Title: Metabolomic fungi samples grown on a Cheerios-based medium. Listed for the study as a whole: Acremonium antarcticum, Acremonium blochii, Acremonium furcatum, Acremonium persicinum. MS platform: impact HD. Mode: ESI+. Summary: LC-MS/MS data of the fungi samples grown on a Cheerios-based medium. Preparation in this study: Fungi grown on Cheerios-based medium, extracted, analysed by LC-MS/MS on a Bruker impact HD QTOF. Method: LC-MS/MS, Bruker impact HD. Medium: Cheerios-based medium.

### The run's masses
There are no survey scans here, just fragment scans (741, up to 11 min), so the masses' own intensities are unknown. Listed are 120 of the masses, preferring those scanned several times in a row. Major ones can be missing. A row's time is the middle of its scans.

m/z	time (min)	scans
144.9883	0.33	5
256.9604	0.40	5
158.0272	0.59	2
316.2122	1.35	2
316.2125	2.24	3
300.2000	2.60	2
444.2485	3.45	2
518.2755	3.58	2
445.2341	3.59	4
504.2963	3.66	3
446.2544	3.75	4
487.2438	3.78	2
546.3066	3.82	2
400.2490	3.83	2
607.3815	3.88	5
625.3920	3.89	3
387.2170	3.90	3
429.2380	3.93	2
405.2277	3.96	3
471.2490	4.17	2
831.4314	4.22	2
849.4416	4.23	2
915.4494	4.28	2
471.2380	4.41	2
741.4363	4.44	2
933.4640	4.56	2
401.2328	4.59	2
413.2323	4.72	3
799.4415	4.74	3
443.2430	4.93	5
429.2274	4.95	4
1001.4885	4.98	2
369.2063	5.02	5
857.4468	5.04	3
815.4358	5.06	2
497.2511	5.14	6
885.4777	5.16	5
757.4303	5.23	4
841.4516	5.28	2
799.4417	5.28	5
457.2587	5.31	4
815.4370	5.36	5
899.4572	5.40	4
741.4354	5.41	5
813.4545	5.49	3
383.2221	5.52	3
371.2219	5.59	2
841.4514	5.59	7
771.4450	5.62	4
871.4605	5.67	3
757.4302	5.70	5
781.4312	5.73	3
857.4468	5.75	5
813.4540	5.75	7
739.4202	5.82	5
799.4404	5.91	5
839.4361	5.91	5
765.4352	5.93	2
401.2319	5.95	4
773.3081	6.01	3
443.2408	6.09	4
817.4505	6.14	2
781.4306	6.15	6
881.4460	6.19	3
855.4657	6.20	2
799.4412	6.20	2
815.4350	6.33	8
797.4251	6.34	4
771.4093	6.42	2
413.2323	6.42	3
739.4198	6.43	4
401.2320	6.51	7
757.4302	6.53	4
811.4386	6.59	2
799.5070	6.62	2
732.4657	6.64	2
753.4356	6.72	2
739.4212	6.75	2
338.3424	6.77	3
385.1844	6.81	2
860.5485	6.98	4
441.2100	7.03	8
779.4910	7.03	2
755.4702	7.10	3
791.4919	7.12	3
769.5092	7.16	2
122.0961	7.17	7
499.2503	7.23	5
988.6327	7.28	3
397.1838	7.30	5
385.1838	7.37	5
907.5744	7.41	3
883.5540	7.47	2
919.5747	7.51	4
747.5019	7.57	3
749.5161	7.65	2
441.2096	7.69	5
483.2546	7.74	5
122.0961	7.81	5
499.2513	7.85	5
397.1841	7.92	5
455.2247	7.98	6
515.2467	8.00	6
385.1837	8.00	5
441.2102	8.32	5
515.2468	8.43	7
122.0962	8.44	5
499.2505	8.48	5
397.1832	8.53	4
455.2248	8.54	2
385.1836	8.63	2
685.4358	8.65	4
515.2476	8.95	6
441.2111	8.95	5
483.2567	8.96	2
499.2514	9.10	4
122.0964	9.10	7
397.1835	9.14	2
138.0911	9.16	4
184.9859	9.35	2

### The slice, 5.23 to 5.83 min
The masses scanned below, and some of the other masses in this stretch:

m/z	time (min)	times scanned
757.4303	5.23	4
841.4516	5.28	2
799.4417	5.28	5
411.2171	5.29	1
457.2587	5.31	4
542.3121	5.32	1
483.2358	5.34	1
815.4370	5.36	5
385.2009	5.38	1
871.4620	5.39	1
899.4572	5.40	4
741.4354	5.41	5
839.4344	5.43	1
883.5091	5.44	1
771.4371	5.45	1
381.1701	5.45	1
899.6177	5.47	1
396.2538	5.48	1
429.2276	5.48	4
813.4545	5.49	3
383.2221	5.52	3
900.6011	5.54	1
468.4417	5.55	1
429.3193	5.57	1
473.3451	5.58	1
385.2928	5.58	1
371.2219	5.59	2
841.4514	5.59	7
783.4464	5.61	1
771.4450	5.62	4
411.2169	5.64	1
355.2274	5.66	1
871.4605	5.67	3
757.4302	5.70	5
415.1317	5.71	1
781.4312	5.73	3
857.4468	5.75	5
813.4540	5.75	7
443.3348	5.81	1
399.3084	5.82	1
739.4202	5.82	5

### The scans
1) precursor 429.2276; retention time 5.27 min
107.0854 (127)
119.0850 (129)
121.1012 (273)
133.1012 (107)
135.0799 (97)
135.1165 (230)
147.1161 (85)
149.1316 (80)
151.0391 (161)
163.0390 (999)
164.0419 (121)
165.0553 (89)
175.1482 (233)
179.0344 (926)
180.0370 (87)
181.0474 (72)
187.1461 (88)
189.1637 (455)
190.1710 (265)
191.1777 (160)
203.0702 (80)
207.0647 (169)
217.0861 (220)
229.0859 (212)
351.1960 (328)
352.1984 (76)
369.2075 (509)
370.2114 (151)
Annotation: Level 3: C25H32O6 | [M+H]+ | CC(=O)OC1CCC2(C)C(CCC(C)C23Cc2c(O)cc4c(c2O3)COC4=O)C1(C)C or isomer. Compound class: Organoheterocyclic compounds > Isocoumarans.
Fragment ions: 107.0854 C8H11+; 119.0850 C9H11+; 121.1012 C9H13+; 133.1012 C10H13+; 135.1165 C10H15+; 147.1161 C11H15+; 149.1316 C11H17+; 151.0391 C8H7O3+; 163.0390 C9H7O3+; 165.0553 C9H9O3+; 175.1482 C13H19+; 179.0344 C9H7O4+; 189.1637 C14H21+; 207.0647 C11H11O4+; 229.0859 C14H13O3+; 351.1960 C23H27O3+; 369.2075 C23H29O4+

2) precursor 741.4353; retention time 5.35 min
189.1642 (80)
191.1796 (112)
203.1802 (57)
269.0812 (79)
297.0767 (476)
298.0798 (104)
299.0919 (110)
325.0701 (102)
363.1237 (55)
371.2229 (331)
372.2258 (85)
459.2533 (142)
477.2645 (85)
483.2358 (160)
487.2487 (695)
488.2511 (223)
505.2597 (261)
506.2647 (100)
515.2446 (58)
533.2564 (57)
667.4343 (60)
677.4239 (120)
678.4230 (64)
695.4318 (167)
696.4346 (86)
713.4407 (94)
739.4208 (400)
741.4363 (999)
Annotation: Likely formula C46H60O8 ([M+H]+, ion C46H61O8+). Confidence 0.77.
Fragment ions: 189.1642 C14H21+; 191.1796 C14H23+; 203.1802 C15H23+; 269.0812 C16H13O4+; 297.0767 C17H13O5+; 299.0919 C17H15O5+; 325.0701 C18H13O6+; 363.1237 C22H19O5+; 371.2229 C23H31O4+; 459.2533 C30H35O4+; 477.2645 C30H37O5+; 483.2358 C28H35O7+; 487.2487 C31H35O5+; 505.2597 C31H37O6+; 515.2446 C32H35O6+; 533.2564 C32H37O7+; 667.4343 C44H59O5+; 677.4239 C45H57O5+; 695.4318 C45H59O6+; 713.4407 C45H61O7+; 741.4363 C46H61O8+ precursor

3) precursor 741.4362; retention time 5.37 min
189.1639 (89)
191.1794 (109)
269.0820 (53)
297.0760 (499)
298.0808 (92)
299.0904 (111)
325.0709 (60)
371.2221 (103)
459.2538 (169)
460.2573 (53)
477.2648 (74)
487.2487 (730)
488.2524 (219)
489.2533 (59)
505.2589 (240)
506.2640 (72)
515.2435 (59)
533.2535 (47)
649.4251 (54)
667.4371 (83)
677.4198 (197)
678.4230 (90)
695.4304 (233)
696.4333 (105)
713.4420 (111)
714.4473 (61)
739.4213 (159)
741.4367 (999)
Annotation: Likely formula C46H60O8 ([M+H]+, ion C46H61O8+). Confidence 0.77.
Fragment ions: 189.1639 C14H21+; 191.1794 C14H23+; 269.0820 C16H13O4+; 297.0760 C17H13O5+; 299.0904 C17H15O5+; 325.0709 C18H13O6+; 371.2221 C23H31O4+; 459.2538 C30H35O4+; 477.2648 C30H37O5+; 487.2487 C31H35O5+; 505.2589 C31H37O6+; 515.2435 C32H35O6+; 533.2535 C32H37O7+; 649.4251 C44H57O4+; 667.4371 C44H59O5+; 677.4198 C45H57O5+; 695.4304 C45H59O6+; 713.4420 C45H61O7+; 741.4367 C46H61O8+ precursor

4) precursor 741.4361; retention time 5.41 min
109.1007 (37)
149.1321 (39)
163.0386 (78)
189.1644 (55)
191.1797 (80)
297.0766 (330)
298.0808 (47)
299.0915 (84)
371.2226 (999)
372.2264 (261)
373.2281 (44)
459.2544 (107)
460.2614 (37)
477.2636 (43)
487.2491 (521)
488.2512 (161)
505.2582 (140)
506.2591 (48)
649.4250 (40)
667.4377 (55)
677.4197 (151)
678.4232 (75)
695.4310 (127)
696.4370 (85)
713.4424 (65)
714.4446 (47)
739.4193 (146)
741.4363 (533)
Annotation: Tentative composition C46H61O8+. A better scan would help confirm this. Confidence 0.76.
Fragment ions: 163.0386 C9H7O3+; 189.1644 C14H21+; 191.1797 C14H23+; 297.0766 C17H13O5+; 299.0915 C17H15O5+; 371.2226 C23H31O4+; 459.2544 C30H35O4+; 477.2636 C30H37O5+; 487.2491 C31H35O5+; 505.2582 C31H37O6+; 667.4377 C44H59O5+; 677.4197 C45H57O5+; 695.4310 C45H59O6+; 713.4424 C45H61O7+; 741.4363 C46H61O8+ precursor

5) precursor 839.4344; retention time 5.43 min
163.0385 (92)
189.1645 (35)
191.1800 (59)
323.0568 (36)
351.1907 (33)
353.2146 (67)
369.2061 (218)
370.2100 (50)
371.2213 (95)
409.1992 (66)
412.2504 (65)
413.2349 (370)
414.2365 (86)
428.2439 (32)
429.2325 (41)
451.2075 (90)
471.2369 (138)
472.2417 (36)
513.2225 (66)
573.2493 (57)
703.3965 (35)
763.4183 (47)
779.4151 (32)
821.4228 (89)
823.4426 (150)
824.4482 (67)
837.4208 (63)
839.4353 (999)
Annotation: Precursor loses H2O to 821.4228.

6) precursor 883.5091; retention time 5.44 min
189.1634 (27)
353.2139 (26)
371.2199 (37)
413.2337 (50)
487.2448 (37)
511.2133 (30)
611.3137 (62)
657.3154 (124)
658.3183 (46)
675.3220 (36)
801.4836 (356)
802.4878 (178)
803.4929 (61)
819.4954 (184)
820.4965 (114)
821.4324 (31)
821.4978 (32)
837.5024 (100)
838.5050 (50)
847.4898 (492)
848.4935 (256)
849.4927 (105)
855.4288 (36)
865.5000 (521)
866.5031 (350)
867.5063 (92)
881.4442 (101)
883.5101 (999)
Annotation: Tentative composition C52H71N2O10+. Confidence 0.51.
Fragment ions: 189.1634 C14H21+; 413.2337 C25H33O5+; 511.2133 C32H31O6+; 611.3137 C37H43N2O6+; 657.3154 C38H45N2O8+; 801.4836 C51H65N2O6+; 819.4954 C51H67N2O7+; 821.4324 C49H61N2O9+; 837.5024 C51H69N2O8+; 847.4898 C52H67N2O8+; 865.5000 C52H69N2O9+; 883.5101 C52H71N2O10+ precursor

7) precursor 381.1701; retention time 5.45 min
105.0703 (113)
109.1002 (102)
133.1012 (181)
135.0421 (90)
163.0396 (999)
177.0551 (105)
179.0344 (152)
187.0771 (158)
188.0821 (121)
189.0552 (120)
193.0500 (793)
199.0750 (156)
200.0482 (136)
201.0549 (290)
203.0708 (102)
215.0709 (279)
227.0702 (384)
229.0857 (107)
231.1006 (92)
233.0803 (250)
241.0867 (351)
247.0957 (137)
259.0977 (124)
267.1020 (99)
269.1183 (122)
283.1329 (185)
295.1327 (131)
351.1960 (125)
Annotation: Tentative composition C23H25O5+. A better scan would help confirm this. Confidence 0.80.
Candidates for C23H24O5 [M+H]+, with the chance of each: rotiorin, CCC(C)C=C(C)C=CC1=CC2=CC3=C(C(C)=O)C(=O)OC3(C)C(=O)C2=CO1: 0.15; CCC(C)C=C(C)C=CC1=CC2=CC(=O)C3(C)OC(=O)C(C(C)=O)=C3C2=CO1: 0.04; none of these: 0.81
Fragment ions: 105.0703 C8H9+; 109.1002 C8H13+; 133.1012 C10H13+; 163.0396 C9H7O3+; 177.0551 C10H9O3+; 179.0344 C9H7O4+; 189.0552 C11H9O3+; 193.0500 C10H9O4+; 199.0750 C13H11O2+; 201.0549 C12H9O3+; 203.0708 C12H11O3+; 215.0709 C13H11O3+; 227.0702 C14H11O3+; 229.0857 C14H13O3+; 231.1006 C14H15O3+; 233.0803 C13H13O4+; 241.0867 C15H13O3+; 247.0957 C14H15O4+; 259.0977 C15H15O4+; 267.1020 C17H15O3+; 269.1183 C17H17O3+; 283.1329 C18H19O3+; 295.1327 C19H19O3+

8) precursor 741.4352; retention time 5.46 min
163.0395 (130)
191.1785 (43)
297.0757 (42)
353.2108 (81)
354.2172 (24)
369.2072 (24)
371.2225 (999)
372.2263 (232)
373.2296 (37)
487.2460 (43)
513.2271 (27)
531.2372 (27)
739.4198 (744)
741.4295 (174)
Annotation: Tentative composition C46H61O8+. A better scan would help confirm this. Confidence 0.73.
Fragment ions: 163.0395 C9H7O3+; 191.1785 C14H23+; 297.0757 C17H13O5+; 353.2108 C23H29O3+; 371.2225 C23H31O4+; 487.2460 C31H35O5+; 741.4295 C46H61O8+ precursor

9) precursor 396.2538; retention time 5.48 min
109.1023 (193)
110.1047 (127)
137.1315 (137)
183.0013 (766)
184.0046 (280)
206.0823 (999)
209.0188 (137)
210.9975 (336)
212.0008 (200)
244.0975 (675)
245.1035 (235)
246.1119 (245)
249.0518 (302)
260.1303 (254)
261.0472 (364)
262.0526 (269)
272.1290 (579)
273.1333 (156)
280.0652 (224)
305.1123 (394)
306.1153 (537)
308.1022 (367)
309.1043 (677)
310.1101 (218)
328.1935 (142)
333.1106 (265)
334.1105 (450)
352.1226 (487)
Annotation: Tentative composition C25H34NO3+. Some main peaks are unassigned, so the spectrum may be mixed.

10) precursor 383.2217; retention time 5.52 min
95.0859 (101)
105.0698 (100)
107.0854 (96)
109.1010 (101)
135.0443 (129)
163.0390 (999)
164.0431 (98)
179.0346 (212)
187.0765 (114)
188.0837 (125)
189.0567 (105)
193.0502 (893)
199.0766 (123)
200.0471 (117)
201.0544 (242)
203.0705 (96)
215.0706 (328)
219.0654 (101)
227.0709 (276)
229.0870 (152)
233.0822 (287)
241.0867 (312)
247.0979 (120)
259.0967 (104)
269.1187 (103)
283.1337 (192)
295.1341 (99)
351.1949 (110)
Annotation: Composition C24H31O4+; not identified further. Confidence 1.00.
Fragment ions: 95.0859 C7H11+; 105.0698 C8H9+; 107.0854 C8H11+; 109.1010 C8H13+; 135.0443 C8H7O2+; 163.0390 C9H7O3+; 179.0346 C9H7O4+; 187.0765 C12H11O2+; 193.0502 C10H9O4+; 199.0766 C13H11O2+; 201.0544 C12H9O3+; 203.0705 C12H11O3+; 215.0706 C13H11O3+; 219.0654 C12H11O4+; 227.0709 C14H11O3+; 229.0870 C14H13O3+; 233.0822 C13H13O4+; 241.0867 C15H13O3+; 247.0979 C14H15O4+; 259.0967 C15H15O4+; 269.1187 C17H17O3+; 283.1337 C18H19O3+; 295.1341 C19H19O3+; 351.1949 C23H27O3+

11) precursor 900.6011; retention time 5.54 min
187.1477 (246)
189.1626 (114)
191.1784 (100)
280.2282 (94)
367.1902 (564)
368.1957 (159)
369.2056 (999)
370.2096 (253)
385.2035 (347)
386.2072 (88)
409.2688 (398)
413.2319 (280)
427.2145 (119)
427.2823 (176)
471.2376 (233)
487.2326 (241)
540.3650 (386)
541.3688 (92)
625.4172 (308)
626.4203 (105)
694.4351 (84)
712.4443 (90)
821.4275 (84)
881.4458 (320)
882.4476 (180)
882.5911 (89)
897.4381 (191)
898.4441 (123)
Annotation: Not annotated.

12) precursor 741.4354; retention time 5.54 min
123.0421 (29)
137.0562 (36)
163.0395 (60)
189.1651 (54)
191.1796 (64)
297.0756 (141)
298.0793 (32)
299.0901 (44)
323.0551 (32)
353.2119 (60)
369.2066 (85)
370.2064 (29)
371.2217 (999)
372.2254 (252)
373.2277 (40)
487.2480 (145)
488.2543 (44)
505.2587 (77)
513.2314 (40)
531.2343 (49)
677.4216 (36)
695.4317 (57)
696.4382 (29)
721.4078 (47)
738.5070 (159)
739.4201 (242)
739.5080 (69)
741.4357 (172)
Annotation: Tentative composition C46H61O8+. A better scan would help confirm this. Confidence 0.70.
Fragment ions: 163.0395 C9H7O3+; 189.1651 C14H21+; 191.1796 C14H23+; 297.0756 C17H13O5+; 299.0901 C17H15O5+; 353.2119 C23H29O3+; 369.2066 C23H29O4+; 371.2217 C23H31O4+; 487.2480 C31H35O5+; 505.2587 C31H37O6+; 513.2314 C32H33O6+; 531.2343 C32H35O7+; 695.4317 C45H59O6+; 741.4357 C46H61O8+ precursor

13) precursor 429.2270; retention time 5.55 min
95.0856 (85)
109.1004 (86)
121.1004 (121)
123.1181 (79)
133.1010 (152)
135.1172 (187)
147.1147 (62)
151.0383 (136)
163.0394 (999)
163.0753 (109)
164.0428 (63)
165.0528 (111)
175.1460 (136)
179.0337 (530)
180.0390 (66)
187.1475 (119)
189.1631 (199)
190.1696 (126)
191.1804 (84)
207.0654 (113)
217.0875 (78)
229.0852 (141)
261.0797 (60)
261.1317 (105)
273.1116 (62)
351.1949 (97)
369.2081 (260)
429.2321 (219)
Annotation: Composition C25H33O6+; not identified further. Confidence 0.99.
Fragment ions: 95.0856 C7H11+; 109.1004 C8H13+; 121.1004 C9H13+; 123.1181 C9H15+; 133.1010 C10H13+; 135.1172 C10H15+; 151.0383 C8H7O3+; 163.0394 C9H7O3+; 163.0753 C10H11O2+; 179.0337 C9H7O4+; 187.1475 C14H19+; 189.1631 C14H21+; 191.1804 C14H23+; 207.0654 C11H11O4+; 217.0875 C13H13O3+; 229.0852 C14H13O3+; 261.1317 C12H21O6+; 273.1116 C16H17O4+; 351.1949 C23H27O3+; 369.2081 C23H29O4+; 429.2321 C25H33O6+ precursor

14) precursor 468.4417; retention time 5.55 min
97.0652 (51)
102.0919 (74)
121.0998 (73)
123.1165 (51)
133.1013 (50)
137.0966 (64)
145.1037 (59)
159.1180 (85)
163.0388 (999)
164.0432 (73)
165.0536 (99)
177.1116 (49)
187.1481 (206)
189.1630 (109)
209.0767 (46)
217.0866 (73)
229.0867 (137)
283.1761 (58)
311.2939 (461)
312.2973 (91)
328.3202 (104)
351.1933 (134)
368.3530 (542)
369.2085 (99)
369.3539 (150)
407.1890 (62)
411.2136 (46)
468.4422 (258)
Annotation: Tentative composition C29H58NO3+. Confidence 0.59.
Fragment ions: 97.0652 C6H9O+; 102.0919 C5H12NO+; 123.1165 C9H15+; 133.1013 C10H13+; 137.0966 C9H13O+; 159.1180 C12H15+; 187.1481 C14H19+; 189.1630 C14H21+; 311.2939 C20H39O2+; 328.3202 C20H42NO2+; 368.3530 C23H46NO2+; 468.4422 C29H58NO3+ precursor

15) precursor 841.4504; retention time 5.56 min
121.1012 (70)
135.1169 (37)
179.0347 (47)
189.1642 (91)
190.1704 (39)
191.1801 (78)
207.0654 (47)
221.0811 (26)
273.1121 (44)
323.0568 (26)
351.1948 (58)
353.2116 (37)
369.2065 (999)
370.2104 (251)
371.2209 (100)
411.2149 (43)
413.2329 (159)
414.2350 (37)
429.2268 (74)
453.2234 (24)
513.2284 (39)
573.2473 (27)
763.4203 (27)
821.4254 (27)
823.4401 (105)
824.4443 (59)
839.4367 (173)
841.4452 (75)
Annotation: Precursor loses H2O to 823.4401. Low-mass fragments fit 121.1012 C9H13+.

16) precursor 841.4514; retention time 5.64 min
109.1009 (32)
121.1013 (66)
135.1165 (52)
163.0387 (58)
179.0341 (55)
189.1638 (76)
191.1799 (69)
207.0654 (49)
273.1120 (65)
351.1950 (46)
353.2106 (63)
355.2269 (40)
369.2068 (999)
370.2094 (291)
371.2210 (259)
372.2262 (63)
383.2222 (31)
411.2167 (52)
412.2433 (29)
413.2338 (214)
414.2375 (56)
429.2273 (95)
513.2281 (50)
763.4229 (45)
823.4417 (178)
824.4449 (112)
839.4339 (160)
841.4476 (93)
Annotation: Precursor loses H2O to 823.4417. Low-mass fragments fit 135.1165 C10H15+, 121.1013 C9H13+.

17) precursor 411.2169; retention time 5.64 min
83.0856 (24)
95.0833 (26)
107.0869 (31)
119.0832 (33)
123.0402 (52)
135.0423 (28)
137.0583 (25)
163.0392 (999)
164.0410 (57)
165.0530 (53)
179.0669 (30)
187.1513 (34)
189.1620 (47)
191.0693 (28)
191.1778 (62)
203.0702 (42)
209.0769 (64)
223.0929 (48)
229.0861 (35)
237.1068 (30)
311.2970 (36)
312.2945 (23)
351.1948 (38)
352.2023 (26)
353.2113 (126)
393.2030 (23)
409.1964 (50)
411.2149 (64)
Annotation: Likely formula C25H30O5 ([M+H]+, ion C25H31O5+). Confidence 0.82.
Fragment ions: 163.0392 C9H7O3+; 203.0702 C12H11O3+; 353.2113 C23H29O3+; 411.2149 C25H31O5+ precursor

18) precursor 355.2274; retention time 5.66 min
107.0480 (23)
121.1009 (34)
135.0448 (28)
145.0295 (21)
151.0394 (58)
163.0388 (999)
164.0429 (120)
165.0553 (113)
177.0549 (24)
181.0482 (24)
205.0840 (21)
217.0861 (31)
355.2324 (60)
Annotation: Composition C23H31O3+; not identified further. Confidence 0.98. Likely class: Prenol lipids.
Fragment ions: 151.0394 C8H7O3+; 163.0388 C9H7O3+; 165.0553 C9H9O3+

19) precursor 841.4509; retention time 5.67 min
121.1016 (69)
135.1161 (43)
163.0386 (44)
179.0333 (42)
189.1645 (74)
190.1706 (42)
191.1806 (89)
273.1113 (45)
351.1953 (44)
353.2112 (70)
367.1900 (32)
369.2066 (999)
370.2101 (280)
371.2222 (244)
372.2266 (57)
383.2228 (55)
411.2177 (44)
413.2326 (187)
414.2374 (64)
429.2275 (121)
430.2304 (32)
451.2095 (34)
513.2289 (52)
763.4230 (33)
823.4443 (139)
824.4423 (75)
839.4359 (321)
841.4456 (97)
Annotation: Precursor loses H2O to 823.4443. Low-mass fragments fit 121.1016 C9H13+.

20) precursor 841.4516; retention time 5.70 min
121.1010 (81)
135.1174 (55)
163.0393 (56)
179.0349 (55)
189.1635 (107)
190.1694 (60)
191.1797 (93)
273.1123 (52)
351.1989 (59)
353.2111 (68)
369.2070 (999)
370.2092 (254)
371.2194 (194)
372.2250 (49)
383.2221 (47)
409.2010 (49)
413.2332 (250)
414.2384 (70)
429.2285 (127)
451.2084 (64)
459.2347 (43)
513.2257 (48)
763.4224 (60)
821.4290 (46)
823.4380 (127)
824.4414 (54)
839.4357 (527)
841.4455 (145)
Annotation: Precursor loses H2O to 823.4380. Low-mass fragments fit 135.1174 C10H15+, 121.1010 C9H13+.

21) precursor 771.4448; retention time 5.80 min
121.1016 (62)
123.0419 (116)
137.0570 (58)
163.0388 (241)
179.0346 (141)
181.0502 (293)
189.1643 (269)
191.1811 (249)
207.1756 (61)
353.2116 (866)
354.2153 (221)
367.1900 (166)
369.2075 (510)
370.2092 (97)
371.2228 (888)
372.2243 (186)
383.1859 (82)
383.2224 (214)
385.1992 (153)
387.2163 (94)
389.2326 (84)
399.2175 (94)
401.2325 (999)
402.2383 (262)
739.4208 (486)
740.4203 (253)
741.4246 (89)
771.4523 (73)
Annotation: Precursor loses CH4O to 739.4208. Low-mass fragments fit 121.1016 C9H13+.

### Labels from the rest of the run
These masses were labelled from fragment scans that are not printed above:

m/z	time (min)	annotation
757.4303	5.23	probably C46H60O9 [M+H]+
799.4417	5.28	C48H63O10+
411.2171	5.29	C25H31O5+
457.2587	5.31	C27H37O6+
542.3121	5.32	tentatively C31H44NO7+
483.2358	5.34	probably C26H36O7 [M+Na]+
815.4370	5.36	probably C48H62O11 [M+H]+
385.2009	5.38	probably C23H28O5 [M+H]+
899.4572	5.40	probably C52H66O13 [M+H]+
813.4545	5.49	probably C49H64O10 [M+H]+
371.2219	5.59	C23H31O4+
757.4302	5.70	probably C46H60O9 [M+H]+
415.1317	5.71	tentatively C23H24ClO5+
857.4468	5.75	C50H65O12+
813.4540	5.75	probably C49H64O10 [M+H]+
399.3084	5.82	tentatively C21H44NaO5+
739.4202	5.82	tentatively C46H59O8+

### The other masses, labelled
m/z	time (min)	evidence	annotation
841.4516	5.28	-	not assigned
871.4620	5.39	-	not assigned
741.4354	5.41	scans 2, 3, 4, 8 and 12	probably C46H60O8 [M+H]+
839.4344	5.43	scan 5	not assigned
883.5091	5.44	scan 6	tentatively C52H71N2O10+
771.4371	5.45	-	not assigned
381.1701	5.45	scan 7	tentatively C23H25O5+
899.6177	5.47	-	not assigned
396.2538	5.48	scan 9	tentatively C25H34NO3+ (the spectrum may be mixed)
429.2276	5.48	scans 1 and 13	tentatively CC(=O)OC1CCC2(C)C(CCC(C)C23Cc2c(O)cc4c(c2O3)COC4=O)C1(C)C or an isomer, C25H32O6 [M+H]+
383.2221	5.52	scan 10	C24H31O4+
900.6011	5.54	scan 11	not assigned
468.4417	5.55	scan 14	tentatively C29H58NO3+
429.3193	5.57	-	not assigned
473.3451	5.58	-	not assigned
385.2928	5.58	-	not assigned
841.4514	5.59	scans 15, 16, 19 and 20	not assigned
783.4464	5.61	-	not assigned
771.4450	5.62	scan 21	not assigned
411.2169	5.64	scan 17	probably C25H30O5 [M+H]+
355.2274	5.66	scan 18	C23H31O3+
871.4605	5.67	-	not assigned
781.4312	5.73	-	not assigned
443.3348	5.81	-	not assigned